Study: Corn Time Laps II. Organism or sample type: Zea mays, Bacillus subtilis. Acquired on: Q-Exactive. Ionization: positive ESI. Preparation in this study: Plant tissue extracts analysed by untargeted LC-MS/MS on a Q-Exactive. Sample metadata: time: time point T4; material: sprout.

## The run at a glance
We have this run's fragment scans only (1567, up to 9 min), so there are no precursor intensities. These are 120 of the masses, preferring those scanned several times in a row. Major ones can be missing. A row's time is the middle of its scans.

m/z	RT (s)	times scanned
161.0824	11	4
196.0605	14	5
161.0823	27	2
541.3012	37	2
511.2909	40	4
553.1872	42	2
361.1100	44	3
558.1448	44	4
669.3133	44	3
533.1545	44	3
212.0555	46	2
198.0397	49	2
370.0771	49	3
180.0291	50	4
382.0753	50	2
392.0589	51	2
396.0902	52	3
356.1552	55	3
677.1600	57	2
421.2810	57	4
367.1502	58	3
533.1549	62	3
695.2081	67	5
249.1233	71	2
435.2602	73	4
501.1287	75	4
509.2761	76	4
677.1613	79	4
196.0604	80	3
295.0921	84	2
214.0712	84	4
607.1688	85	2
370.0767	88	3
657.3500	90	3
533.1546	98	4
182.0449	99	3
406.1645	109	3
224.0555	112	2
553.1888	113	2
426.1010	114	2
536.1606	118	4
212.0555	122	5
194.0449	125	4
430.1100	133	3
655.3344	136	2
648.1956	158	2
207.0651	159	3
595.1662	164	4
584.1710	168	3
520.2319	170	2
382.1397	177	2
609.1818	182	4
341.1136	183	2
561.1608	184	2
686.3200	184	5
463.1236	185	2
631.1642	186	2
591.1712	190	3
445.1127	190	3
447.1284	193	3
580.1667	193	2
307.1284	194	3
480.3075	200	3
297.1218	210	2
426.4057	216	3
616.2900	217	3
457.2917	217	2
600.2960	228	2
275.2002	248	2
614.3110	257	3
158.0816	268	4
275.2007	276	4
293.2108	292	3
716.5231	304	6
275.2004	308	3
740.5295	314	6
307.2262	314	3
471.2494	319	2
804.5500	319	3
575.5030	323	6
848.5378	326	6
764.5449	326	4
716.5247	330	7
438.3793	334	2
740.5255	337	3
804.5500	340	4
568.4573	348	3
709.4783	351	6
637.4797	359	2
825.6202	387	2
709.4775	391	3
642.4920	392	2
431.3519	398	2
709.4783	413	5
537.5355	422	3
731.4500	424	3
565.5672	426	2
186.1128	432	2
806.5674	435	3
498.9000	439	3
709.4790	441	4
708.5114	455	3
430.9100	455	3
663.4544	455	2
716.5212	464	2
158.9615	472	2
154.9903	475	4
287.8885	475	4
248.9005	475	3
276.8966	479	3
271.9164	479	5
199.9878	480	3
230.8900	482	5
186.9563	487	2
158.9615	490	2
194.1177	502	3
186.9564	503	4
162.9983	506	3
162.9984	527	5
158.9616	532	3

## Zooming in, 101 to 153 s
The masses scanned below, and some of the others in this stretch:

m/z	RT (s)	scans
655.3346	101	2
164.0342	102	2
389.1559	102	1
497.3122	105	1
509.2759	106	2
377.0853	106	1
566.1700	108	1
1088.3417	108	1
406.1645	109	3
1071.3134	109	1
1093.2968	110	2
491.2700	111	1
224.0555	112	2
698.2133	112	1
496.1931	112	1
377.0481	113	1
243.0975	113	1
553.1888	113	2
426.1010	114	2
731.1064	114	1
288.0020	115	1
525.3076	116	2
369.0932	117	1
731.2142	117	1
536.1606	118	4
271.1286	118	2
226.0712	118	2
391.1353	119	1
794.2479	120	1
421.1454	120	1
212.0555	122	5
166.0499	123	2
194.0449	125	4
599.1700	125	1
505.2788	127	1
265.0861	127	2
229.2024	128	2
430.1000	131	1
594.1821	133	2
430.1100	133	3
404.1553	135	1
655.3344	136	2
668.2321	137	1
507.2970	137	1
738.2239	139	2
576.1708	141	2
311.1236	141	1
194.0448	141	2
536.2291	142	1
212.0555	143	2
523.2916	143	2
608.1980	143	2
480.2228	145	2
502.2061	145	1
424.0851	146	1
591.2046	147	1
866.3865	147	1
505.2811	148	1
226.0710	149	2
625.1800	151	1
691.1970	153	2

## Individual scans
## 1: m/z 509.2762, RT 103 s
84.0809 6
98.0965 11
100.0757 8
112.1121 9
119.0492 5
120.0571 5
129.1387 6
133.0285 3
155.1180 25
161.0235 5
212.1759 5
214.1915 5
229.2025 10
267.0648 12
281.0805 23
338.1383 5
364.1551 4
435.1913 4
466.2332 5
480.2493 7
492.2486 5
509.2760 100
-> Likely formula C28H36N4O5 ([M+H]+, ion C28H37N4O5+).
Annotated peaks:
  509.2760: C28H37N4O5+ precursor
  492.2486: C28H34N3O5+ (loss of NH3)
  480.2493: C27H34N3O5+ (loss of CH3N)
  466.2332: C26H32N3O5+ (loss of C2H5N)
  435.1913: C25H27N2O5+ (loss of C3H10N2)
  364.1551: C22H22NO4+ (loss of C6H15N3O)
  338.1383: C20H20NO4+ (loss of C8H17N3O)
  281.0805: C17H13O4+
  267.0648: C16H11O4+
  229.2025: C11H25N4O+
  214.1915: C11H24N3O+
  212.1759: C11H22N3O+
  161.0235: C9H5O3+
  155.1180: C8H15N2O+
  133.0285: C8H5O2+
  129.1387: C7H17N2+
  120.0571: C8H8O+•
  119.0492: C8H7O+
  112.1121: C7H14N+
  100.0757: C5H10NO+
  98.0965: C6H12N+
  84.0809: C5H10N+

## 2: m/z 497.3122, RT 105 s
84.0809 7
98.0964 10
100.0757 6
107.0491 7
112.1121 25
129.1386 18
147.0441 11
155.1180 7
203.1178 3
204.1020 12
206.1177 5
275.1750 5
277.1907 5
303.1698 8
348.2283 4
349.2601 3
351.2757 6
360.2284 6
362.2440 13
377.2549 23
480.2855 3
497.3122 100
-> Likely formula C28H40N4O4 ([M+H]+, ion C28H41N4O4+).
Chance of each structure for C28H40N4O4 [M+H]+:
  O=C1CC(c2ccc(O)cc2)NCCCNCCCCN(C(=O)CCc2ccc(O)cc2)CCCN1 (in silico): 20%
  not listed: 80%
Annotated peaks:
  497.3122: C28H41N4O4+ precursor
  480.2855: C28H38N3O4+ (loss of NH3)
  377.2549: C20H33N4O3+ (loss of C8H8O)
  362.2440: C20H32N3O3+ (loss of C8H9NO)
  360.2284: C20H30N3O3+ (loss of C8H11NO)
  351.2757: C19H35N4O2+ (loss of C9H6O2)
  349.2601: C19H33N4O2+ (loss of C9H8O2)
  348.2283: C19H30N3O3+ (loss of C9H11NO)
  303.1698: C17H23N2O3+ (loss of C11H18N2O)
  277.1907: C16H25N2O2+
  275.1750: C16H23N2O2+
  206.1177: C12H16NO2+
  204.1020: C12H14NO2+
  203.1178: C12H15N2O+
  155.1180: C8H15N2O+
  147.0441: C9H7O2+
  129.1386: C7H17N2+
  112.1121: C7H14N+
  107.0491: C7H7O+
  100.0757: C5H10NO+
  98.0964: C6H12N+
  84.0809: C5H10N+

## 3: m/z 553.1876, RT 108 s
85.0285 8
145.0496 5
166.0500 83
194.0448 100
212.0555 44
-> Tentatively DIBOA dihexose, COc1ccc2c(c1)OC(OC1OC(CO)C(O)C(OC3OC(CO)C(O)C(O)C3O)C1O)C(=O)N2O or a related isomer (C21H29NO15, [M+NH4]+). Class: Benzoxazines.
Chance of each structure for C21H29NO15 [M+NH4]+:
  DIBOA dihexose, COc1ccc2c(c1)OC(OC1OC(CO)C(O)C(OC3OC(CO)C(O)C(O)C3O)C1O)C(=O)N2O: 26%
  COc1ccc2c(c1)OC(OC1OC(CO)C(O)C(O)C1O)C(=O)N2OC1OC(CO)C(O)C(O)C1O: 13%
  COc1ccc2c(c1)OC(OC1OC(COC3OC(CO)C(O)C(O)C3O)C(O)C(O)C1O)C(=O)N2O (in silico): 5%
  COc1ccc2c(c1)OC(OC1OC(CO)C(OC3OC(CO)C(O)C(O)C3O)C(O)C1O)C(=O)N2O (in silico): 3%
  DIMBOA + O-Hex-Hex, COc1ccc2c(c1)OC(OC1OC(CO)C(O)C(O)C1OC1OC(CO)C(O)C(O)C1O)C(=O)N2O (in silico): 3%
  not listed: 50%
Annotated peaks:
  212.0555: C9H10NO5+
  194.0448: C9H8NO4+
  166.0500: C8H8NO3+
  145.0496: C6H9O4+
  85.0285: C4H5O2+

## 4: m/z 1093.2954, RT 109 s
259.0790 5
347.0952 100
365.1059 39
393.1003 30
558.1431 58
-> Elutes with scan 3, and together they fit one molecule, C21H29NO15, as [M+NH4]+ there and [2M+Na]+ here. That would make the ion C42H58N2NaO30+.
Annotated peaks:
  347.0952: C12H20NaO10+
  259.0790: C9H16NaO7+

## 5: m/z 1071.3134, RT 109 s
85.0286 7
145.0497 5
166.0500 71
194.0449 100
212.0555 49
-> Appears at about the same time as scan 3, and the two masses fit one molecule, C21H29NO15, as [M+NH4]+ there and [2M+H]+ here. That would make the ion C42H59N2O30+.
Annotated peaks:
  212.0555: C9H10NO5+
  194.0449: C9H8NO4+
  166.0500: C8H8NO3+
  145.0497: C6H9O4+
  85.0286: C4H5O2+

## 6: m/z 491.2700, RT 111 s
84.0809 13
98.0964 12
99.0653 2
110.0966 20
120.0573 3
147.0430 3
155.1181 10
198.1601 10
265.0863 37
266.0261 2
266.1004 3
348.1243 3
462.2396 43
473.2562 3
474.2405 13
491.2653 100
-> By mass alone: 155.1181 C8H15N2O+, 110.0966 C7H12N+, 98.0964 C6H12N+, 84.0809 C5H10N+. Commonly read as 84.0809 (lysine or pipecolate immonium), though other structures fit.

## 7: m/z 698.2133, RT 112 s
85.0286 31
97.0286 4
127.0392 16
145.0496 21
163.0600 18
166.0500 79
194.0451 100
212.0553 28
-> Likely formula C27H39NO20 ([M+H]+, ion C27H40NO20+). Class: Benzoxazines.
Chance of each structure for C27H39NO20 [M+H]+:
  HMBOA dihexose, COc1ccc2c(c1)OC(OC1OC(CO)C(O)C(OC3OC(CO)C(OC4OC(CO)C(O)C(O)C4O)C(O)C3O)C1O)C(=O)N2O: 24%
  not listed: 76%
Annotated peaks:
  212.0553: C9H10NO5+
  194.0451: C9H8NO4+
  166.0500: C8H8NO3+
  163.0600: C6H11O5+
  145.0496: C6H9O4+
  127.0392: C6H7O3+
  97.0286: C5H5O2+
  85.0286: C4H5O2+

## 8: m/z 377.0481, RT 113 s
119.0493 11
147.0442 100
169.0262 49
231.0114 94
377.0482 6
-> Tentatively O=C(O)CC(O)(C(=O)O)C(OC(=O)C=Cc1ccc(O)cc1)C(=O)O (C15H14O10, [M+Na]+).
Chance of each structure for C15H14O10 [M+Na]+:
  O=C(O)CC(O)(C(=O)O)C(OC(=O)C=Cc1ccc(O)cc1)C(=O)O: 61%
  not listed: 39%
Annotated peaks:
  377.0482: C15H14NaO10+ precursor
  231.0114: C6H8NaO8+ (loss of C9H6O2)
  169.0262: C9H6NaO2+
  147.0442: C9H7O2+
  119.0493: C8H7O+

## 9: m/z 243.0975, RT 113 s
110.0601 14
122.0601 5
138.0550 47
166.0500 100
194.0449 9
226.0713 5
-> Likely formula C10H11NO5 ([M+NH4]+, ion C10H15N2O5+).
Chance of each structure for C10H11NO5 [M+NH4]+:
  HDMBOA, COc1ccc2c(c1)OC(O)C(=O)N2OC: 19%
  COC(=O)C(=O)Nc1cc(OC)ccc1O (in silico): 3%
  not listed: 78%
Annotated peaks:
  226.0713: C10H12NO5+ (loss of NH3)
  194.0449: C9H8NO4+
  166.0500: C8H8NO3+ (loss of C2H7NO2)
  138.0550: C7H8NO2+ (loss of C3H7NO3)
  122.0601: C7H8NO+ (loss of C3H7NO4)
  110.0601: C6H8NO+ (loss of C4H7NO4)

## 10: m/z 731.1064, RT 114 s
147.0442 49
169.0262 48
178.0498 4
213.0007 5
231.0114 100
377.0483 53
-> Elutes with scan 8, and the two masses fit one molecule, C15H14O10, as [M+Na]+ there and [2M+Na]+ here. The ion is then C30H28NaO20+.
Annotated peaks:
  377.0483: C15H14NaO10+
  231.0114: C6H8NaO8+
  213.0007: C6H6NaO7+
  169.0262: C9H6NaO2+
  147.0442: C9H7O2+

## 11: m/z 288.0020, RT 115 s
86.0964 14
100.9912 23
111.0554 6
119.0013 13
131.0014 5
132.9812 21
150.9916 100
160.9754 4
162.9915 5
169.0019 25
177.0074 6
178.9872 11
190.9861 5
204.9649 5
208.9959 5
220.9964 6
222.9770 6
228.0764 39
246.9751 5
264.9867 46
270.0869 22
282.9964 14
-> Likely calcium adduct ion: CaC9H9N2O5Na+.

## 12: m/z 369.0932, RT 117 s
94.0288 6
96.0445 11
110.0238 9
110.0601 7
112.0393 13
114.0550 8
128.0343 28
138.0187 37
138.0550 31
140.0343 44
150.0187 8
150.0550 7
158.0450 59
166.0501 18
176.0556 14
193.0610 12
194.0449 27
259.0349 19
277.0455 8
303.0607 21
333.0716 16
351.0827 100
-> Likely formula C15H16N2O9 ([M+H]+, ion C15H17N2O9+).
Annotated peaks:
  351.0827: C15H15N2O8+ (loss of H2O)
  333.0716: C15H13N2O7+ (loss of 2 H2O)
  303.0607: C14H11N2O6+
  277.0455: C12H9N2O6+ (loss of C3H8O3)
  259.0349: C12H7N2O5+
  194.0449: C9H8NO4+ (loss of C6H9NO5)
  193.0610: C9H9N2O3+ (loss of C6H8O6)
  176.0556: C6H10NO5+ (loss of C9H7NO4)
  166.0501: C8H8NO3+
  158.0450: C6H8NO4+
  150.0550: C8H8NO2+
  150.0187: C7H4NO3+
  140.0343: C6H6NO3+
  138.0550: C7H8NO2+
  138.0187: C6H4NO3+
  128.0343: C5H6NO3+
  114.0550: C5H8NO2+
  112.0393: C5H6NO2+
  110.0601: C6H8NO+
  110.0238: C5H4NO2+
  96.0445: C5H6NO+
  94.0288: C5H4NO+

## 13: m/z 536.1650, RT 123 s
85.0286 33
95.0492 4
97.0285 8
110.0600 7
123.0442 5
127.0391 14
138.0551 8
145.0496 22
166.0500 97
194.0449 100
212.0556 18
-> This mass peaks at the same time as that of scan 3, and together they fit one molecule, C21H29NO15, as [M+NH4]+ there and [M+H]+ here. Going by this scan only: By mass alone: 145.0496 C6H9O4+, 138.0551 C7H8NO2+, 127.0391 C6H7O3+, 110.0600 C6H8NO+, 97.0285 C5H5O2+, 85.0286 C4H5O2+.

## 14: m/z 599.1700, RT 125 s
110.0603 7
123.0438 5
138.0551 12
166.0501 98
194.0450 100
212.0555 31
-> Ranked ion formulas (unconfirmed): C23H32N2NaO15+, score 0.16. By mass alone: 138.0551 C7H8NO2+, 110.0603 C6H8NO+.

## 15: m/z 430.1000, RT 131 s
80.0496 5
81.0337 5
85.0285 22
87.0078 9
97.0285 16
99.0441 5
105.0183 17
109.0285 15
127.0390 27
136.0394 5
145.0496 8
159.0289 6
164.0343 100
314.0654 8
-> Likely formula C17H19NO12 ([M+H]+, ion C17H20NO12+).
Chance of each structure for C17H19NO12 [M+H]+:
  O=C(O)CC(=O)OCC1OC(OC2Oc3ccccc3N(O)C2=O)C(O)C(O)C1O (in silico): 16%
  not listed: 84%
Annotated peaks:
  314.0654: C16H12NO6+
  164.0343: C8H6NO3+
  159.0289: C6H7O5+
  145.0496: C6H9O4+
  136.0394: C7H6NO2+
  127.0390: C6H7O3+
  109.0285: C6H5O2+
  105.0183: C3H5O4+
  99.0441: C5H7O2+
  97.0285: C5H5O2+
  87.0078: C3H3O3+
  85.0285: C4H5O2+
  81.0337: C5H5O+
  80.0496: C5H6N+

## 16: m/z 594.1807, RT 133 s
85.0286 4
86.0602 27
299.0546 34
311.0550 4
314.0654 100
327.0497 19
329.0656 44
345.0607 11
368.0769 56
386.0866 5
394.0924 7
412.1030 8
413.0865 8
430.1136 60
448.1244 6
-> Likely formula C27H31NO14 ([M+H]+, ion C27H32NO14+).
Annotated peaks:
  448.1244: C21H22NO10+ (loss of C6H10O4)
  430.1136: C21H20NO9+ (loss of C6H12O5)
  413.0865: C21H17O9+ (loss of C6H15NO5)
  412.1030: C21H18NO8+ (loss of C6H14O6)
  386.0866: C19H16NO8+
  368.0769: C19H14NO7+
  345.0607: C17H13O8+
  329.0656: C17H13O7+
  327.0497: C17H11O7+
  314.0654: C16H12NO6+
  311.0550: C17H11O6+
  299.0546: C16H11O6+
  86.0602: C4H8NO+
  85.0286: C4H5O2+

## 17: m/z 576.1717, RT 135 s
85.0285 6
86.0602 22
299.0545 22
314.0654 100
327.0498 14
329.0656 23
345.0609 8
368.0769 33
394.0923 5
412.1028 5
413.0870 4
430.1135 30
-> The ion is C27H30NO13+. Another ion of the same compound would help confirm this.
Annotated peaks:
  430.1135: C21H20NO9+ (loss of C6H10O4)
  413.0870: C21H17O9+ (loss of C6H13NO4)
  412.1028: C21H18NO8+ (loss of C6H12O5)
  394.0923: C21H16NO7+ (loss of C6H14O6)
  368.0769: C19H14NO7+
  345.0609: C17H13O8+
  329.0656: C17H13O7+
  327.0498: C17H11O7+
  314.0654: C16H12NO6+
  299.0545: C16H11O6+
  86.0602: C4H8NO+
  85.0285: C4H5O2+

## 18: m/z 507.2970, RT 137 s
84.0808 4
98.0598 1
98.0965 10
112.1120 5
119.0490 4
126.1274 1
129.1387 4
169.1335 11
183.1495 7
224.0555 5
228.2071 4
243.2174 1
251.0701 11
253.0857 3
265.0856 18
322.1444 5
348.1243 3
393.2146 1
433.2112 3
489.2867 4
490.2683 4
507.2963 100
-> Likely formula C29H38N4O4 ([M+H]+, ion C29H39N4O4+).
Annotated peaks:
  507.2963: C29H39N4O4+ precursor
  490.2683: C29H36N3O4+ (loss of NH3)
  489.2867: C29H37N4O3+ (loss of H2O)
  433.2112: C26H29N2O4+ (loss of C3H10N2)
  348.1243: C21H18NO4+ (loss of C8H21N3)
  322.1444: C20H20NO3+ (loss of C9H19N3O)
  265.0856: C17H13O3+
  253.0857: C16H13O3+
  251.0701: C16H11O3+
  243.2174: C12H27N4O+
  228.2071: C12H26N3O+
  183.1495: C10H19N2O+
  169.1335: C9H17N2O+
  129.1387: C7H17N2+
  126.1274: C8H16N+
  119.0490: C8H7O+
  112.1120: C7H14N+
  98.0965: C6H12N+
  98.0598: C5H8NO+
  84.0808: C5H10N+

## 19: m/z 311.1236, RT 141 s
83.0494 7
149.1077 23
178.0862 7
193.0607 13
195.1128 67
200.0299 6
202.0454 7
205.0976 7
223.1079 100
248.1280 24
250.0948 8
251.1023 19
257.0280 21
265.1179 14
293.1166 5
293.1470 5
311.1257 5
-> Likely formula C14H18N2O6 ([M+H]+, ion C14H19N2O6+). Class: Carboxylic acids and derivatives.
Annotated peaks:
  311.1257: C14H19N2O6+ precursor
  265.1179: C13H17N2O4+ (loss of CH2O2)
  251.1023: C12H15N2O4+ (loss of C2H4O2)
  223.1079: C11H15N2O3+ (loss of C3H4O3)
  205.0976: C11H13N2O2+ (loss of C3H6O4)
  195.1128: C10H15N2O2+ (loss of C4H4O4)
  193.0607: C9H9N2O3+ (loss of C5H10O3)
  178.0862: C10H12NO2+ (loss of C4H7NO4)
  149.1077: C9H13N2+ (loss of C5H6O6)
  83.0494: C5H7O+

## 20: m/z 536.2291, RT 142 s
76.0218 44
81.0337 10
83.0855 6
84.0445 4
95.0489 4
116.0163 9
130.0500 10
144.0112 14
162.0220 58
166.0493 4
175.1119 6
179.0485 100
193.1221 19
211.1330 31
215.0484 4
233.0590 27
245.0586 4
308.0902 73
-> Likely formula C22H37N3O10S ([M+H]+, ion C22H38N3O10S+). Class: Carboxylic acids and derivatives.
Annotated peaks:
  308.0902: C10H18N3O6S+
  245.0586: C9H13N2O4S+
  211.1330: C12H19O3+
  193.1221: C12H17O2+
  175.1119: C12H15O+
  166.0493: C8H8NO3+
  162.0220: C5H8NO3S+
  144.0112: C5H6NO2S+
  130.0500: C5H8NO3+
  116.0163: C4H6NOS+
  95.0489: C6H7O+
  84.0445: C4H6NO+
  83.0855: C6H11+
  81.0337: C5H5O+
  76.0218: C2H6NS+

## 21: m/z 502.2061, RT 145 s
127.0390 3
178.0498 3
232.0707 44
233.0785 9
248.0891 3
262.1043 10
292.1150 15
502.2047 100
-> Likely formula C24H33NO9 ([M+Na]+, ion C24H33NNaO9+).
Chance of each structure for C24H33NO9 [M+Na]+:
  COc1cc(C(NCCO)C(CO)Oc2c(OC)cc(C=CCO)cc2OC)cc(OC)c1O (in silico): 20%
  not listed: 80%
Annotated peaks:
  502.2047: C24H33NNaO9+ precursor
  292.1150: C13H19NNaO5+
  262.1043: C12H17NNaO4+
  248.0891: C11H15NNaO4+
  233.0785: C11H14NaO4+
  232.0707: C11H13NaO4+•
  178.0498: C9H8NO3+
  127.0390: C6H7O3+

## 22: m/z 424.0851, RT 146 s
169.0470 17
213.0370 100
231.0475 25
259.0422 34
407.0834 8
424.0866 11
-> Likely formula C16H19NO11 ([M+Na]+, ion C16H19NNaO11+). Another ion of the same compound would help confirm this.
Annotated peaks:
  424.0866: C16H19NNaO11+ precursor
  259.0422: C8H12NaO8+ (loss of C8H7NO3)
  231.0475: C7H12NaO7+ (loss of C9H7NO4)
  213.0370: C7H10NaO6+
  169.0470: C6H10NaO4+

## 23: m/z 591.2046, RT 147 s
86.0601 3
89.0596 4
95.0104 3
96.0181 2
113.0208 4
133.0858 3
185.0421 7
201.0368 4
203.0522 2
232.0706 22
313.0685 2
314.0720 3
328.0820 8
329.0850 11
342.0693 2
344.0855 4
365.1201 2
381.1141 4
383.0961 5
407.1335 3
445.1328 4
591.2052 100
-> Likely formula C27H36O13 ([M+Na]+, ion C27H36NaO13+).
Chance of each structure for C27H36O13 [M+Na]+:
  Citrusin B, COc1cc(C(O)C(CO)Oc2c(OC)cc(C=CCO)cc2OC)ccc1OC1OC(CO)C(O)C(O)C1O: 6%
  COc1cc(C(O)C(COC2OC(CO)C(O)C(O)C2O)Oc2c(OC)cc(C=CCO)cc2OC)ccc1O: 5%
  Guaiacylglycerol beta-sinapyl ether 7-O-glucoside, COc1cc(C(OC2OC(CO)C(O)C(O)C2O)C(CO)Oc2c(OC)cc(C=CCO)cc2OC)ccc1O: 5%
  not listed: 84%
Annotated peaks:
  591.2052: C27H36NaO13+ precursor
  407.1335: C20H23O9+ (loss of C7H13NaO4)
  381.1141: C16H22NaO9+
  365.1201: C16H22NaO8+
  344.0855: C16H17NaO7+•
  329.0850: C12H18NaO9+
  313.0685: C15H14NaO6+
  232.0706: C11H13NaO4+•
  203.0522: C6H12NaO6+
  201.0368: C6H10NaO6+
  185.0421: C6H10NaO5+
  133.0858: C6H13O3+
  113.0208: C3H6NaO3+
  95.0104: C3H4NaO2+
  89.0596: C4H9O2+

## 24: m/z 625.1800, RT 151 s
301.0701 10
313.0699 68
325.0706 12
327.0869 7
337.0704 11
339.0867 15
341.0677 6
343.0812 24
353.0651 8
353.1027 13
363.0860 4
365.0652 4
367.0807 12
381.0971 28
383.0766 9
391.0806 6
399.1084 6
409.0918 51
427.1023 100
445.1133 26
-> The ion is C28H33O16+. Class: Flavonoids.
Annotated peaks:
  445.1133: C22H21O10+ (loss of C6H12O6)
  427.1023: C22H19O9+ (loss of C6H14O7)
  399.1084: C21H19O8+
  383.0766: C20H15O8+
  381.0971: C21H17O7+
  367.0807: C20H15O7+
  353.1027: C20H17O6+
  353.0651: C19H13O7+
  343.0812: C18H15O7+
  339.0867: C19H15O6+
  337.0704: C19H13O6+
  327.0869: C18H15O6+
  325.0706: C18H13O6+
  313.0699: C17H13O6+
  301.0701: C16H13O6+

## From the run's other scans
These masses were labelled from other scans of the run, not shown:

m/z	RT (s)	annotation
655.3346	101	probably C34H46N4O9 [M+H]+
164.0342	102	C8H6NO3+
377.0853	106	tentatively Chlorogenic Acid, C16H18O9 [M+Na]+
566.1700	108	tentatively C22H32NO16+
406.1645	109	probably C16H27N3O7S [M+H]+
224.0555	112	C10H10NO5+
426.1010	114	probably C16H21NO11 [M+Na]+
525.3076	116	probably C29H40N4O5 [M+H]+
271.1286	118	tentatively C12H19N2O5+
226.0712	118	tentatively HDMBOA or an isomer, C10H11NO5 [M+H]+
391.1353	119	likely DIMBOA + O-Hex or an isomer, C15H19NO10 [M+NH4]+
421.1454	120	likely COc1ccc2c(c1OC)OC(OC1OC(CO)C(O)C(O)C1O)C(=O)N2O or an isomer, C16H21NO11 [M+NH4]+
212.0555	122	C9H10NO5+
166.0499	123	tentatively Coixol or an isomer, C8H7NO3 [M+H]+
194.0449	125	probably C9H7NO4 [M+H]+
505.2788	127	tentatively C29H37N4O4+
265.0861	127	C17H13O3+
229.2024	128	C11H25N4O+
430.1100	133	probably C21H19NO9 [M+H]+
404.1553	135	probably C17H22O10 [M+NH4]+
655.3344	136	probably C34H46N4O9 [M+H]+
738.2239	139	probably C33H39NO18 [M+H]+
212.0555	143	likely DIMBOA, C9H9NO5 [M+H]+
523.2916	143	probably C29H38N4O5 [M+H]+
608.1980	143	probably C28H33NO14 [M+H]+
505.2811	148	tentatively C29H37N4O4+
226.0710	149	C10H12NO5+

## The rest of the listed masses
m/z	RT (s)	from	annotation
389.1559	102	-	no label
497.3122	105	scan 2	probably C28H40N4O4 [M+H]+
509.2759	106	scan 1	probably C28H36N4O5 [M+H]+
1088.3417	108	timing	probably [2M+NH4]+ of the molecule that gives 553.1888 (tentatively DIBOA dihexose or an isomer)
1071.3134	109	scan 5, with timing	probably [2M+H]+ of the molecule that gives 553.1888 (tentatively DIBOA dihexose or an isomer)
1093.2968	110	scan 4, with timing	probably [2M+Na]+ of the molecule that gives 553.1888 (tentatively DIBOA dihexose or an isomer)
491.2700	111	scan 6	no label
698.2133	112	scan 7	probably C27H39NO20 [M+H]+
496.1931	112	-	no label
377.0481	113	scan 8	tentatively O=C(O)CC(O)(C(=O)O)C(OC(=O)C=Cc1ccc(O)cc1)C(=O)O, C15H14O10 [M+Na]+
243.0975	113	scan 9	probably C10H11NO5 [M+NH4]+
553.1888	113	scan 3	tentatively DIBOA dihexose or an isomer, C21H29NO15 [M+NH4]+
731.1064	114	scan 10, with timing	probably [2M+Na]+ of the molecule that gives 377.0481 (C15H14O10)
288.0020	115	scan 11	probably a calcium adduct ion
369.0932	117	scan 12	probably C15H16N2O9 [M+H]+
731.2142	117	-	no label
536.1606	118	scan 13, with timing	probably [M+H]+ of the molecule that gives 553.1888 (tentatively DIBOA dihexose or an isomer)
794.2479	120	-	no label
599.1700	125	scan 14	no label
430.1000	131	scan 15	probably C17H19NO12 [M+H]+
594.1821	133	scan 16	probably C27H31NO14 [M+H]+
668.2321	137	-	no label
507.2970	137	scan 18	probably C29H38N4O4 [M+H]+
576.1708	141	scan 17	probably C27H30NO13+
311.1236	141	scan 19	probably C14H18N2O6 [M+H]+
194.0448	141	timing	probably [M+H-H2O]+ of the molecule that gives 212.0555 (likely DIMBOA)
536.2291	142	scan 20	probably C22H37N3O10S [M+H]+
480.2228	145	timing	probably [M+H]+ of the molecule that gives 502.2061 (C24H33NO9)
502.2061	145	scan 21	probably C24H33NO9 [M+Na]+
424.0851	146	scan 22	probably C16H19NO11 [M+Na]+
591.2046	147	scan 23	probably C27H36O13 [M+Na]+
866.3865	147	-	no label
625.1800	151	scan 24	C28H33O16+
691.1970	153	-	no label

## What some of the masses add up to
- At 113 s, 2 masses probably come from one molecule, tentatively O=C(O)CC(O)(C(=O)O)C(OC(=O)C=Cc1ccc(O)cc1)C(=O)O (C15H14O10): 377.0481 [M+Na]+ and 731.1064 [2M+Na]+.
- At 113 s, 5 masses probably come from one molecule, tentatively DIBOA dihexose or an isomer (C21H29NO15): 553.1888 [M+NH4]+, 536.1606 [M+H]+, 1071.3134 [2M+H]+, 1093.2968 [2M+Na]+ and 1088.3417 [2M+NH4]+.
- At 143 s, 2 masses probably come from one molecule, likely DIMBOA (C9H9NO5): 212.0555 [M+H]+ and 194.0448 [M+H-H2O]+.
- At 145 s, 2 masses probably come from one molecule, C24H33NO9: 502.2061 [M+Na]+ and 480.2228 [M+H]+.